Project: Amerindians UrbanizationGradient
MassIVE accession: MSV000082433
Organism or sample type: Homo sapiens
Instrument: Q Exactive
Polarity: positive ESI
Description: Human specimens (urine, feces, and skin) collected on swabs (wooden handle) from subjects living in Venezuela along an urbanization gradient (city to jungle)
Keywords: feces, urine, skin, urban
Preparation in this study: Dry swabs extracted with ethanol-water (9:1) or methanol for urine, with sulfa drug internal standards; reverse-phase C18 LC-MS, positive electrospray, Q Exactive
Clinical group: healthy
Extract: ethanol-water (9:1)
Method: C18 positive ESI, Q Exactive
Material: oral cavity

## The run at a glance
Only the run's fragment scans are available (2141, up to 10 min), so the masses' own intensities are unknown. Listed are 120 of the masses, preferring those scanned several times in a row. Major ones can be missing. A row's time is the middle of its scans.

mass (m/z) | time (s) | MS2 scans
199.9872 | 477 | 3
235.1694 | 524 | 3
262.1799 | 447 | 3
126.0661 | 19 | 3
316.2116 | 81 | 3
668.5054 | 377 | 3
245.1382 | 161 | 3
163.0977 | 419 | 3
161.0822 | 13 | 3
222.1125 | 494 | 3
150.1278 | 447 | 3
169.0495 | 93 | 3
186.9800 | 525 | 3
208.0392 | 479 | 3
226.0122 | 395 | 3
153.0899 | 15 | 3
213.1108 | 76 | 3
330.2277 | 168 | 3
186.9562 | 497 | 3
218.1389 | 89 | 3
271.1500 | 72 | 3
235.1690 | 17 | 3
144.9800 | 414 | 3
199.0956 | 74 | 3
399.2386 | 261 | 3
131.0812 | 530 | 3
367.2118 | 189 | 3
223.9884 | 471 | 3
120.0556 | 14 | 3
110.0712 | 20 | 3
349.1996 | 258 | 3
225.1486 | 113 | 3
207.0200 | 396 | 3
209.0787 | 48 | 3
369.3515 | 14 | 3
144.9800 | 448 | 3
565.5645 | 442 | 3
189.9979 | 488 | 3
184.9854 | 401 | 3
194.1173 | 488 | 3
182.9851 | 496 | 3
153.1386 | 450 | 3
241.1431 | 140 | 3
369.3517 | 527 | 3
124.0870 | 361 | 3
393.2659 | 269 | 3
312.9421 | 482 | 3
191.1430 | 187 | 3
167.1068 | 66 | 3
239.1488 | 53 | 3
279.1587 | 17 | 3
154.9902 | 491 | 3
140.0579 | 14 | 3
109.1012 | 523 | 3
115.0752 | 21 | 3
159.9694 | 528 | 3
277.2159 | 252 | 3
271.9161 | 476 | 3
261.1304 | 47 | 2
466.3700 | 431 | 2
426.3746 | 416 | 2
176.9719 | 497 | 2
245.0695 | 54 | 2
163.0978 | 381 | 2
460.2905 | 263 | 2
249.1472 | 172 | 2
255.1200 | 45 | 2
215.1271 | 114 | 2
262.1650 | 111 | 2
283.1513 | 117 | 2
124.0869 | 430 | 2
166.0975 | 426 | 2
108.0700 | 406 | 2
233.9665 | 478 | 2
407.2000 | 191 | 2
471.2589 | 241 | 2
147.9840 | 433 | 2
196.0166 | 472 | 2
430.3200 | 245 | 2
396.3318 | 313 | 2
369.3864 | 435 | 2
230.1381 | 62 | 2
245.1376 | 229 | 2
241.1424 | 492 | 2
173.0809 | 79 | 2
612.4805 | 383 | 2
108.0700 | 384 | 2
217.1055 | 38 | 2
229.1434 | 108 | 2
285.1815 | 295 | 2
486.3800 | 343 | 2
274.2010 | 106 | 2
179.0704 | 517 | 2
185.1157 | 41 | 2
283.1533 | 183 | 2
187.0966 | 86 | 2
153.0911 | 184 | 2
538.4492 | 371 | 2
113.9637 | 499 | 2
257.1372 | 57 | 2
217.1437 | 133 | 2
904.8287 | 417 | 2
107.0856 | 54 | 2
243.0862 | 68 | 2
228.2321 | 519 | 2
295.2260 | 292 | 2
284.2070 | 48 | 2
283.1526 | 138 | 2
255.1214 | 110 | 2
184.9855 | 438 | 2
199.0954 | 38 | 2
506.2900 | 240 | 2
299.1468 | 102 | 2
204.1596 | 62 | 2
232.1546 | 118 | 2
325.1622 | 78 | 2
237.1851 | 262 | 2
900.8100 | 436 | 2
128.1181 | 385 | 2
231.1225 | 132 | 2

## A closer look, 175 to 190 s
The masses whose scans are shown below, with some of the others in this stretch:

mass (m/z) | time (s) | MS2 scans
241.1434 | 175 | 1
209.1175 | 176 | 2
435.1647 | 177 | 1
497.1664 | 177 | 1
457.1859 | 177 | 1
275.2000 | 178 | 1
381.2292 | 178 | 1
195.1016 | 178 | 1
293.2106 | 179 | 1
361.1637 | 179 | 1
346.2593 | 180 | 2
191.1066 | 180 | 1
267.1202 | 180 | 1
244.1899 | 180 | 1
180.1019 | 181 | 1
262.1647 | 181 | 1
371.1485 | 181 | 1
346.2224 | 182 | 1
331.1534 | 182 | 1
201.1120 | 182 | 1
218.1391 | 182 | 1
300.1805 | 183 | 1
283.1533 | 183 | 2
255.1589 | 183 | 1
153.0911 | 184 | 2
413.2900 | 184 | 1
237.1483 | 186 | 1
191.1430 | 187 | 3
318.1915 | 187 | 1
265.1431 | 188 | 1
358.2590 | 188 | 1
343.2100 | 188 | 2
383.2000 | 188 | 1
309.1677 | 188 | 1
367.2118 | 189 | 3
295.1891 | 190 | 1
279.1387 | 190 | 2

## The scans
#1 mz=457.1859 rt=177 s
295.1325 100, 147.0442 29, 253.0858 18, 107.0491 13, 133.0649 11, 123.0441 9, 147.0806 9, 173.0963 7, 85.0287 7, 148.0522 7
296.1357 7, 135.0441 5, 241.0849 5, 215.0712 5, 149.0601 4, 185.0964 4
Ion formula C25H29O8+; adduct and structure open.
Fragment ions: m/z 295.1325 C19H19O3+ | m/z 253.0858 C16H13O3+ | m/z 241.0849 C15H13O3+ | m/z 215.0712 C13H11O3+ | m/z 185.0964 C13H13O+ | m/z 173.0963 C12H13O+ | m/z 149.0601 C9H9O2+ | m/z 147.0806 C10H11O+ | m/z 147.0442 C9H7O2+ | m/z 135.0441 C8H7O2+ | m/z 133.0649 C9H9O+ | m/z 123.0441 C7H7O2+ | m/z 107.0491 C7H7O+ | m/z 85.0287 C4H5O2+

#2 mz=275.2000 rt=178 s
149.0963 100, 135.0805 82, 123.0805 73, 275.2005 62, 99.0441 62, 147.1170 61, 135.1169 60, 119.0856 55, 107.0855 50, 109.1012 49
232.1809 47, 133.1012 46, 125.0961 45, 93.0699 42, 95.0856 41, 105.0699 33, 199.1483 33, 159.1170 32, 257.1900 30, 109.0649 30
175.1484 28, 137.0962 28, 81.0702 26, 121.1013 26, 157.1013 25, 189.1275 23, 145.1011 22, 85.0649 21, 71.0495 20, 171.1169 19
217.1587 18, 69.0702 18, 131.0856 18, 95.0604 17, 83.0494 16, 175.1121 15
Ion formula C18H27O2+; adduct and structure open.
Fragment ions: m/z 275.2005 C18H27O2+ precursor | m/z 257.1900 C18H25O+ | m/z 217.1587 C15H21O+ | m/z 199.1483 C15H19+ | m/z 189.1275 C13H17O+ | m/z 175.1484 C13H19+ | m/z 175.1121 C12H15O+ | m/z 171.1169 C13H15+ | m/z 159.1170 C12H15+ | m/z 157.1013 C12H13+ | m/z 149.0963 C10H13O+ | m/z 147.1170 C11H15+ | m/z 145.1011 C11H13+ | m/z 137.0962 C9H13O+ | m/z 135.1169 C10H15+ | m/z 131.0856 C10H11+ | m/z 119.0856 C9H11+ | m/z 109.1012 C8H13+ | m/z 109.0649 C7H9O+ | m/z 107.0855 C8H11+ | m/z 105.0699 C8H9+ | m/z 99.0441 C5H7O2+ | m/z 95.0856 C7H11+ | m/z 93.0699 C7H9+ | m/z 85.0649 C5H9O+ | m/z 83.0494 C5H7O+ | m/z 81.0702 C6H9+ | m/z 71.0495 C4H7O+ | m/z 69.0702 C5H9+

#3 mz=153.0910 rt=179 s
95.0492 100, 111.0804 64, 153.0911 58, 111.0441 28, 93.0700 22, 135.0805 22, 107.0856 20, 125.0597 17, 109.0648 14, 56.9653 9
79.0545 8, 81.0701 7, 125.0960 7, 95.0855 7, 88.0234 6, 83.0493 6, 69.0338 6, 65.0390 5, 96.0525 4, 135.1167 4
Ion formula C9H13O2+; adduct and structure open.
Fragment ions: m/z 153.0911 C9H13O2+ precursor | m/z 125.0597 C7H9O2+ | m/z 111.0804 C7H11O+ | m/z 111.0441 C6H7O2+ | m/z 109.0648 C7H9O+ | m/z 107.0856 C8H11+ | m/z 95.0855 C7H11+ | m/z 95.0492 C6H7O+ | m/z 93.0700 C7H9+ | m/z 83.0493 C5H7O+ | m/z 81.0701 C6H9+ | m/z 79.0545 C6H7+ | m/z 69.0338 C4H5O+ | m/z 65.0390 C5H5+

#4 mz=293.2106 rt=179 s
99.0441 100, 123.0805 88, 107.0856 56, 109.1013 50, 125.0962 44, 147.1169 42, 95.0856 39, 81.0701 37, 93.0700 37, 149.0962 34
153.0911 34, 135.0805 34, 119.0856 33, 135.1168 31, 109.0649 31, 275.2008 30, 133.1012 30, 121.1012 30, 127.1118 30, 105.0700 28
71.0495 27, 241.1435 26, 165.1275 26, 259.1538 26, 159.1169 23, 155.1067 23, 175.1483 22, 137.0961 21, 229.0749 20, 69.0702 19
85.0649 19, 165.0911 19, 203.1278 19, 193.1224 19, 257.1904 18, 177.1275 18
Ion formula C18H29O3+; adduct and structure open.
Fragment ions: m/z 275.2008 C18H27O2+ | m/z 257.1904 C18H25O+ | m/z 193.1224 C12H17O2+ | m/z 177.1275 C12H17O+ | m/z 175.1483 C13H19+ | m/z 165.1275 C11H17O+ | m/z 165.0911 C10H13O2+ | m/z 159.1169 C12H15+ | m/z 155.1067 C9H15O2+ | m/z 153.0911 C9H13O2+ | m/z 149.0962 C10H13O+ | m/z 147.1169 C11H15+ | m/z 137.0961 C9H13O+ | m/z 135.1168 C10H15+ | m/z 127.1118 C8H15O+ | m/z 119.0856 C9H11+ | m/z 109.1013 C8H13+ | m/z 109.0649 C7H9O+ | m/z 107.0856 C8H11+ | m/z 105.0700 C8H9+ | m/z 99.0441 C5H7O2+ | m/z 95.0856 C7H11+ | m/z 93.0700 C7H9+ | m/z 85.0649 C5H9O+ | m/z 81.0701 C6H9+ | m/z 71.0495 C4H7O+ | m/z 69.0702 C5H9+

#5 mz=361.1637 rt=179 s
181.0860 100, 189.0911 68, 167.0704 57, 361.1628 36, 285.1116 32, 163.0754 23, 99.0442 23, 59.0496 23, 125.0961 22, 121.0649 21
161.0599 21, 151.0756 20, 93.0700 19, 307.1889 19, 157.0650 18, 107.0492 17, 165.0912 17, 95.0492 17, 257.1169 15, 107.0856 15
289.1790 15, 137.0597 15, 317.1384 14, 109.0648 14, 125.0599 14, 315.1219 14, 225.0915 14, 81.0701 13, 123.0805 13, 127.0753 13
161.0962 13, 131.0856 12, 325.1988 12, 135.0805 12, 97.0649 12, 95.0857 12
Ion formula C20H25O6+; adduct and structure open.
Fragment ions: m/z 361.1628 C20H25O6+ precursor | m/z 317.1384 C18H21O5+ | m/z 315.1219 C18H19O5+ | m/z 289.1790 C18H25O3+ | m/z 285.1116 C17H17O4+ | m/z 257.1169 C16H17O3+ | m/z 225.0915 C15H13O2+ | m/z 189.0911 C12H13O2+ | m/z 181.0860 C10H13O3+ | m/z 167.0704 C9H11O3+ | m/z 165.0912 C10H13O2+ | m/z 163.0754 C10H11O2+ | m/z 161.0962 C11H13O+ | m/z 161.0599 C10H9O2+ | m/z 157.0650 C11H9O+ | m/z 151.0756 C9H11O2+ | m/z 137.0597 C8H9O2+ | m/z 131.0856 C10H11+ | m/z 127.0753 C7H11O2+ | m/z 125.0599 C7H9O2+ | m/z 121.0649 C8H9O+ | m/z 109.0648 C7H9O+ | m/z 107.0856 C8H11+ | m/z 107.0492 C7H7O+ | m/z 99.0442 C5H7O2+ | m/z 97.0649 C6H9O+ | m/z 95.0857 C7H11+ | m/z 95.0492 C6H7O+ | m/z 93.0700 C7H9+ | m/z 81.0701 C6H9+ | m/z 59.0496 C3H7O+

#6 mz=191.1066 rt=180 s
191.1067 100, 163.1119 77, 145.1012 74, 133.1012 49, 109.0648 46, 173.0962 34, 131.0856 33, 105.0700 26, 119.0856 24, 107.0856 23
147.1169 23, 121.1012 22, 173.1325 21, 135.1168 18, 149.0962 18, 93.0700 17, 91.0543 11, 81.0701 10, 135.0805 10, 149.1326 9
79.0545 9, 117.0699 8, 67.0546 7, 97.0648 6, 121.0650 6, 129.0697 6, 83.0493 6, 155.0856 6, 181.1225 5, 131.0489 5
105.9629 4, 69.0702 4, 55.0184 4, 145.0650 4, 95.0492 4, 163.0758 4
Ion formula C12H15O2+; adduct and structure open. Possibly formed in the source.
Fragment ions: m/z 191.1067 C12H15O2+ precursor | m/z 173.0962 C12H13O+ | m/z 163.1119 C11H15O+ | m/z 163.0758 C10H11O2+ | m/z 155.0856 C12H11+ | m/z 149.0962 C10H13O+ | m/z 147.1169 C11H15+ | m/z 145.1012 C11H13+ | m/z 145.0650 C10H9O+ | m/z 135.1168 C10H15+ | m/z 131.0856 C10H11+ | m/z 131.0489 C9H7O+ | m/z 129.0697 C10H9+ | m/z 121.0650 C8H9O+ | m/z 119.0856 C9H11+ | m/z 117.0699 C9H9+ | m/z 109.0648 C7H9O+ | m/z 107.0856 C8H11+ | m/z 105.0700 C8H9+ | m/z 97.0648 C6H9O+ | m/z 95.0492 C6H7O+ | m/z 93.0700 C7H9+ | m/z 91.0543 C7H7+ | m/z 83.0493 C5H7O+ | m/z 81.0701 C6H9+ | m/z 79.0545 C6H7+ | m/z 69.0702 C5H9+ | m/z 67.0546 C5H7+ | m/z 55.0184 C3H3O+

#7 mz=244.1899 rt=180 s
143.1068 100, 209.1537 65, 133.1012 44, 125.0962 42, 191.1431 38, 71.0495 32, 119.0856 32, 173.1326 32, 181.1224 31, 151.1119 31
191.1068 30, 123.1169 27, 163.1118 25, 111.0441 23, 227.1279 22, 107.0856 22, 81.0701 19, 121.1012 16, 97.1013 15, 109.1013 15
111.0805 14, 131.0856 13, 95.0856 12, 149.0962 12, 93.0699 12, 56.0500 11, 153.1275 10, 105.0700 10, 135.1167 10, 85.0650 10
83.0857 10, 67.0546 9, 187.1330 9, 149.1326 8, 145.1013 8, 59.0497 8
Likely formula C13H22O3 ([M+NH4]+, ion C13H26NO3+).
Fragment ions: m/z 209.1537 C13H21O2+ | m/z 191.1431 C13H19O+ | m/z 187.1330 C10H19O3+ | m/z 181.1224 C11H17O2+ | m/z 173.1326 C13H17+ | m/z 163.1118 C11H15O+ | m/z 153.1275 C10H17O+ | m/z 151.1119 C10H15O+ | m/z 149.1326 C11H17+ | m/z 149.0962 C10H13O+ | m/z 145.1013 C11H13+ | m/z 143.1068 C8H15O2+ | m/z 135.1167 C10H15+ | m/z 131.0856 C10H11+ | m/z 123.1169 C9H15+ | m/z 119.0856 C9H11+ | m/z 111.0805 C7H11O+ | m/z 111.0441 C6H7O2+ | m/z 109.1013 C8H13+ | m/z 107.0856 C8H11+ | m/z 105.0700 C8H9+ | m/z 97.1013 C7H13+ | m/z 95.0856 C7H11+ | m/z 93.0699 C7H9+ | m/z 85.0650 C5H9O+ | m/z 83.0857 C6H11+ | m/z 81.0701 C6H9+ | m/z 71.0495 C4H7O+ | m/z 67.0546 C5H7+ | m/z 59.0497 C3H7O+

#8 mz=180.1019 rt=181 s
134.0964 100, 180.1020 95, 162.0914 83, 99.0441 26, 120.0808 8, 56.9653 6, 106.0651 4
Likely formula C10H13NO2 ([M+H]+, ion C10H14NO2+).
Fragment ions: m/z 180.1020 C10H14NO2+ precursor | m/z 162.0914 C10H12NO+ | m/z 134.0964 C9H12N+ | m/z 120.0808 C8H10N+ | m/z 106.0651 C7H8N+ | m/z 99.0441 C5H7O2+

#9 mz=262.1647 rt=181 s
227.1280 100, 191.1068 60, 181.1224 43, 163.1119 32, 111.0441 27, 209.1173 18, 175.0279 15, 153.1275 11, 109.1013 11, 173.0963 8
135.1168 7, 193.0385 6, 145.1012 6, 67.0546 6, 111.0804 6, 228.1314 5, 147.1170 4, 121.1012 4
Likely formula C12H20O5 ([M+NH4]+, ion C12H24NO5+).
Fragment ions: m/z 227.1280 C12H19O4+ | m/z 209.1173 C12H17O3+ | m/z 191.1068 C12H15O2+ | m/z 181.1224 C11H17O2+ | m/z 173.0963 C12H13O+ | m/z 163.1119 C11H15O+ | m/z 153.1275 C10H17O+ | m/z 147.1170 C11H15+ | m/z 145.1012 C11H13+ | m/z 135.1168 C10H15+ | m/z 111.0804 C7H11O+ | m/z 111.0441 C6H7O2+ | m/z 109.1013 C8H13+ | m/z 67.0546 C5H7+

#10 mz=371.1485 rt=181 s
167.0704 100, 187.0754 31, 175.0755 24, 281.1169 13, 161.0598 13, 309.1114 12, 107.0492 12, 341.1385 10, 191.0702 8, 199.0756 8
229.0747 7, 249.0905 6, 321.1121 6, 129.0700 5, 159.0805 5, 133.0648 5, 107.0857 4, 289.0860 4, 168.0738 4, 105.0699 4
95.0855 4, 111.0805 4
Tentative composition C21H23O6+.
Fragment ions: m/z 341.1385 C20H21O5+ | m/z 321.1121 C20H17O4+ | m/z 309.1114 C19H17O4+ | m/z 289.0860 C19H13O3+ | m/z 281.1169 C18H17O3+ | m/z 249.0905 C17H13O2+ | m/z 199.0756 C13H11O2+ | m/z 191.0702 C11H11O3+ | m/z 187.0754 C12H11O2+ | m/z 175.0755 C11H11O2+ | m/z 167.0704 C9H11O3+ | m/z 161.0598 C10H9O2+ | m/z 159.0805 C11H11O+ | m/z 133.0648 C9H9O+ | m/z 129.0700 C10H9+ | m/z 111.0805 C7H11O+ | m/z 107.0857 C8H11+ | m/z 107.0492 C7H7O+ | m/z 105.0699 C8H9+ | m/z 95.0855 C7H11+

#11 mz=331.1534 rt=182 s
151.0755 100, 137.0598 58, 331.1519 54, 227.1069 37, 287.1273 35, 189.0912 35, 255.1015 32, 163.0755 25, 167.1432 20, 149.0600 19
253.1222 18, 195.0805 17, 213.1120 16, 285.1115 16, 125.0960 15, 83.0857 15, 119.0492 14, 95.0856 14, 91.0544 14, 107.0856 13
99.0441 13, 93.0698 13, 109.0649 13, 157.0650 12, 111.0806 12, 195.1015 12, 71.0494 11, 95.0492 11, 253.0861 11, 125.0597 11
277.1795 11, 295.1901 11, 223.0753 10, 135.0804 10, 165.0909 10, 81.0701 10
Ion formula C19H23O5+; adduct and structure open.
Fragment ions: m/z 331.1519 C19H23O5+ precursor | m/z 287.1273 C17H19O4+ | m/z 285.1115 C17H17O4+ | m/z 255.1015 C16H15O3+ | m/z 253.1222 C17H17O2+ | m/z 253.0861 C16H13O3+ | m/z 227.1069 C15H15O2+ | m/z 213.1120 C11H17O4+ | m/z 195.1015 C11H15O3+ | m/z 195.0805 C14H11O+ | m/z 189.0912 C12H13O2+ | m/z 167.1432 C11H19O+ | m/z 165.0909 C10H13O2+ | m/z 163.0755 C10H11O2+ | m/z 157.0650 C11H9O+ | m/z 151.0755 C9H11O2+ | m/z 149.0600 C9H9O2+ | m/z 137.0598 C8H9O2+ | m/z 125.0597 C7H9O2+ | m/z 119.0492 C8H7O+ | m/z 111.0806 C7H11O+ | m/z 109.0649 C7H9O+ | m/z 107.0856 C8H11+ | m/z 99.0441 C5H7O2+ | m/z 95.0856 C7H11+ | m/z 95.0492 C6H7O+ | m/z 93.0698 C7H9+ | m/z 91.0544 C7H7+ | m/z 83.0857 C6H11+ | m/z 81.0701 C6H9+ | m/z 71.0494 C4H7O+

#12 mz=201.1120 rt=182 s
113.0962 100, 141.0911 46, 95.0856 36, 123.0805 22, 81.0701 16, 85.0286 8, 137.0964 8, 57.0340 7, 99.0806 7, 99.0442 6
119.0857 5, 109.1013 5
Ion formula C10H17O4+; adduct and structure open.
Fragment ions: m/z 141.0911 C8H13O2+ | m/z 137.0964 C9H13O+ | m/z 119.0857 C9H11+ | m/z 113.0962 C7H13O+ | m/z 109.1013 C8H13+ | m/z 99.0806 C6H11O+ | m/z 99.0442 C5H7O2+ | m/z 95.0856 C7H11+ | m/z 85.0286 C4H5O2+ | m/z 81.0701 C6H9+ | m/z 57.0340 C3H5O+

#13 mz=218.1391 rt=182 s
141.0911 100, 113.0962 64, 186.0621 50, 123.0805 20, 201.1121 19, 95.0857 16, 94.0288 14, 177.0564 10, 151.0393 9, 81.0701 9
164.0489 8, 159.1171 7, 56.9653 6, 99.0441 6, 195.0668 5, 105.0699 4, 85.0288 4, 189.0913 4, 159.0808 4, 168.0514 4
Likely formula C10H16O4 ([M+NH4]+, ion C10H20NO4+).
Fragment ions: m/z 201.1121 C10H17O4+ | m/z 141.0911 C8H13O2+ | m/z 113.0962 C7H13O+ | m/z 105.0699 C8H9+ | m/z 99.0441 C5H7O2+ | m/z 95.0857 C7H11+ | m/z 85.0288 C4H5O2+ | m/z 81.0701 C6H9+

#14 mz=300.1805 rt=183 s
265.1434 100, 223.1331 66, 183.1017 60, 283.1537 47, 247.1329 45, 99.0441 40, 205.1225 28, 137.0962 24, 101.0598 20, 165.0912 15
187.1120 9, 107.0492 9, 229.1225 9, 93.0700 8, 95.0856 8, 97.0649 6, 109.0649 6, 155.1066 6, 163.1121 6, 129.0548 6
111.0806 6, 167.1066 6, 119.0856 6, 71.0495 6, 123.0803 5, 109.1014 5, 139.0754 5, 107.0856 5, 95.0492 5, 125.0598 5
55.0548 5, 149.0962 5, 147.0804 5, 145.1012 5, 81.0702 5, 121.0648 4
Likely formula C15H22O5 ([M+NH4]+, ion C15H26NO5+).
Fragment ions: m/z 283.1537 C15H23O5+ | m/z 265.1434 C15H21O4+ | m/z 247.1329 C15H19O3+ | m/z 229.1225 C15H17O2+ | m/z 223.1331 C13H19O3+ | m/z 205.1225 C13H17O2+ | m/z 187.1120 C13H15O+ | m/z 183.1017 C10H15O3+ | m/z 167.1066 C10H15O2+ | m/z 165.0912 C10H13O2+ | m/z 163.1121 C11H15O+ | m/z 155.1066 C9H15O2+ | m/z 149.0962 C10H13O+ | m/z 147.0804 C10H11O+ | m/z 145.1012 C11H13+ | m/z 139.0754 C8H11O2+ | m/z 137.0962 C9H13O+ | m/z 129.0548 C6H9O3+ | m/z 125.0598 C7H9O2+ | m/z 121.0648 C8H9O+ | m/z 119.0856 C9H11+ | m/z 111.0806 C7H11O+ | m/z 109.1014 C8H13+ | m/z 109.0649 C7H9O+ | m/z 107.0856 C8H11+ | m/z 107.0492 C7H7O+ | m/z 101.0598 C5H9O2+ | m/z 99.0441 C5H7O2+ | m/z 97.0649 C6H9O+ | m/z 95.0856 C7H11+ | m/z 95.0492 C6H7O+ | m/z 93.0700 C7H9+ | m/z 81.0702 C6H9+ | m/z 71.0495 C4H7O+ | m/z 55.0548 C4H7+

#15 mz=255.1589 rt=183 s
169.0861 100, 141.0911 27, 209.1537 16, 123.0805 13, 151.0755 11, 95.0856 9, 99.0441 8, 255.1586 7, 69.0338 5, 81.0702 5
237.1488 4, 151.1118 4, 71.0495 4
Ion formula C14H23O4+; adduct and structure open.
Fragment ions: m/z 255.1586 C14H23O4+ precursor | m/z 237.1488 C14H21O3+ | m/z 209.1537 C13H21O2+ | m/z 169.0861 C9H13O3+ | m/z 151.1118 C10H15O+ | m/z 151.0755 C9H11O2+ | m/z 141.0911 C8H13O2+ | m/z 99.0441 C5H7O2+ | m/z 95.0856 C7H11+ | m/z 81.0702 C6H9+ | m/z 71.0495 C4H7O+ | m/z 69.0338 C4H5O+

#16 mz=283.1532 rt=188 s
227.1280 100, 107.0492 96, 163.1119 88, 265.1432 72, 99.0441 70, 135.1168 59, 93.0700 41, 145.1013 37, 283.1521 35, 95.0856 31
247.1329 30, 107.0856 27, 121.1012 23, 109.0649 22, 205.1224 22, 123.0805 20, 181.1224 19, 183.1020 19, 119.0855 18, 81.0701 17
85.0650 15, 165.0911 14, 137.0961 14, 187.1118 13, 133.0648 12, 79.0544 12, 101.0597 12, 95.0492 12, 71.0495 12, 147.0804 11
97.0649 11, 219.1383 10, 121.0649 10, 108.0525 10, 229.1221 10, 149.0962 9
Comes out with scan 14, and together they fit one molecule, C15H22O5, as [M+NH4]+ there and [M+H]+ here. So this ion is probably C15H23O5+.
Fragment ions: m/z 283.1521 C15H23O5+ precursor | m/z 265.1432 C15H21O4+ | m/z 247.1329 C15H19O3+ | m/z 229.1221 C15H17O2+ | m/z 227.1280 C12H19O4+ | m/z 219.1383 C14H19O2+ | m/z 205.1224 C13H17O2+ | m/z 187.1118 C13H15O+ | m/z 183.1020 C10H15O3+ | m/z 181.1224 C11H17O2+ | m/z 165.0911 C10H13O2+ | m/z 163.1119 C11H15O+ | m/z 149.0962 C10H13O+ | m/z 147.0804 C10H11O+ | m/z 145.1013 C11H13+ | m/z 137.0961 C9H13O+ | m/z 135.1168 C10H15+ | m/z 133.0648 C9H9O+ | m/z 121.0649 C8H9O+ | m/z 119.0855 C9H11+ | m/z 109.0649 C7H9O+ | m/z 107.0856 C8H11+ | m/z 107.0492 C7H7O+ | m/z 101.0597 C5H9O2+ | m/z 99.0441 C5H7O2+ | m/z 97.0649 C6H9O+ | m/z 95.0856 C7H11+ | m/z 95.0492 C6H7O+ | m/z 93.0700 C7H9+ | m/z 85.0650 C5H9O+ | m/z 81.0701 C6H9+ | m/z 79.0544 C6H7+ | m/z 71.0495 C4H7O+

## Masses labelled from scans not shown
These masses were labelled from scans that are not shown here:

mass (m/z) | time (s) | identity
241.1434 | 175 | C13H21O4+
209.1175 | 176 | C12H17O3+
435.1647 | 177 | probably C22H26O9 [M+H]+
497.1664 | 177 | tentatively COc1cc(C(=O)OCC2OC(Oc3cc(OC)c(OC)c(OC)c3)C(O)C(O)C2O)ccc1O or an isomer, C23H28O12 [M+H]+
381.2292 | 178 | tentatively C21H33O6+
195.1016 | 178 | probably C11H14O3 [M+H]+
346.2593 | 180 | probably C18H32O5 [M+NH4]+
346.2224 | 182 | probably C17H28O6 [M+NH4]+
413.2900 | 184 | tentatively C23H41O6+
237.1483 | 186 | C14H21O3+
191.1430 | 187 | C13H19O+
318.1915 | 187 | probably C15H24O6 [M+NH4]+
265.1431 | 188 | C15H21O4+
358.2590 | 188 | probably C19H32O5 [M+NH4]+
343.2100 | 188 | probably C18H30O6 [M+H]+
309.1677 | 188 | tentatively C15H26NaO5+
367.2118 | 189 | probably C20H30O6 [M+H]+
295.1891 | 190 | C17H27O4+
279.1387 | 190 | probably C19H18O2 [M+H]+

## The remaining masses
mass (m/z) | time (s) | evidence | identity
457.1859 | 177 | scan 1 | C25H29O8+
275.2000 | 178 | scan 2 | C18H27O2+
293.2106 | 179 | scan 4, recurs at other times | C18H29O3+ (perhaps background, or a peak's tail)
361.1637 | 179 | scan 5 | C20H25O6+
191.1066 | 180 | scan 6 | C12H15O2+
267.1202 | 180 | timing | probably [M+Na]+ of the molecule that gives 262.1647 (C12H20O5)
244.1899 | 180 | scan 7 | probably C13H22O3 [M+NH4]+
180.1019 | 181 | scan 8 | probably C10H13NO2 [M+H]+
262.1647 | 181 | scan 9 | probably C12H20O5 [M+NH4]+
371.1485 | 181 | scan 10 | tentatively C21H23O6+
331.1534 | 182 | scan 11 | C19H23O5+
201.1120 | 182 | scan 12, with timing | probably [M+H]+ of the molecule that gives 218.1391 (C10H16O4)
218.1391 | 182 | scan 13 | probably C10H16O4 [M+NH4]+
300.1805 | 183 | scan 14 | probably C15H22O5 [M+NH4]+
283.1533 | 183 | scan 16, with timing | probably [M+H-H2O]+ of the molecule that gives 318.1915 (C15H24O6)
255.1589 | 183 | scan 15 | C14H23O4+
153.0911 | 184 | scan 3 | C9H13O2+
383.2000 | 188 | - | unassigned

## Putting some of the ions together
- At 181 s, 2 masses probably come from one molecule, C12H20O5: 262.1647 [M+NH4]+ and 267.1202 [M+Na]+.
- At 182 s, 2 masses probably come from one molecule, C10H16O4: 218.1391 [M+NH4]+ and 201.1120 [M+H]+.
- At 187 s, 2 masses probably come from one molecule, C15H24O6: 318.1915 [M+NH4]+ and 283.1533 [M+H-H2O]+.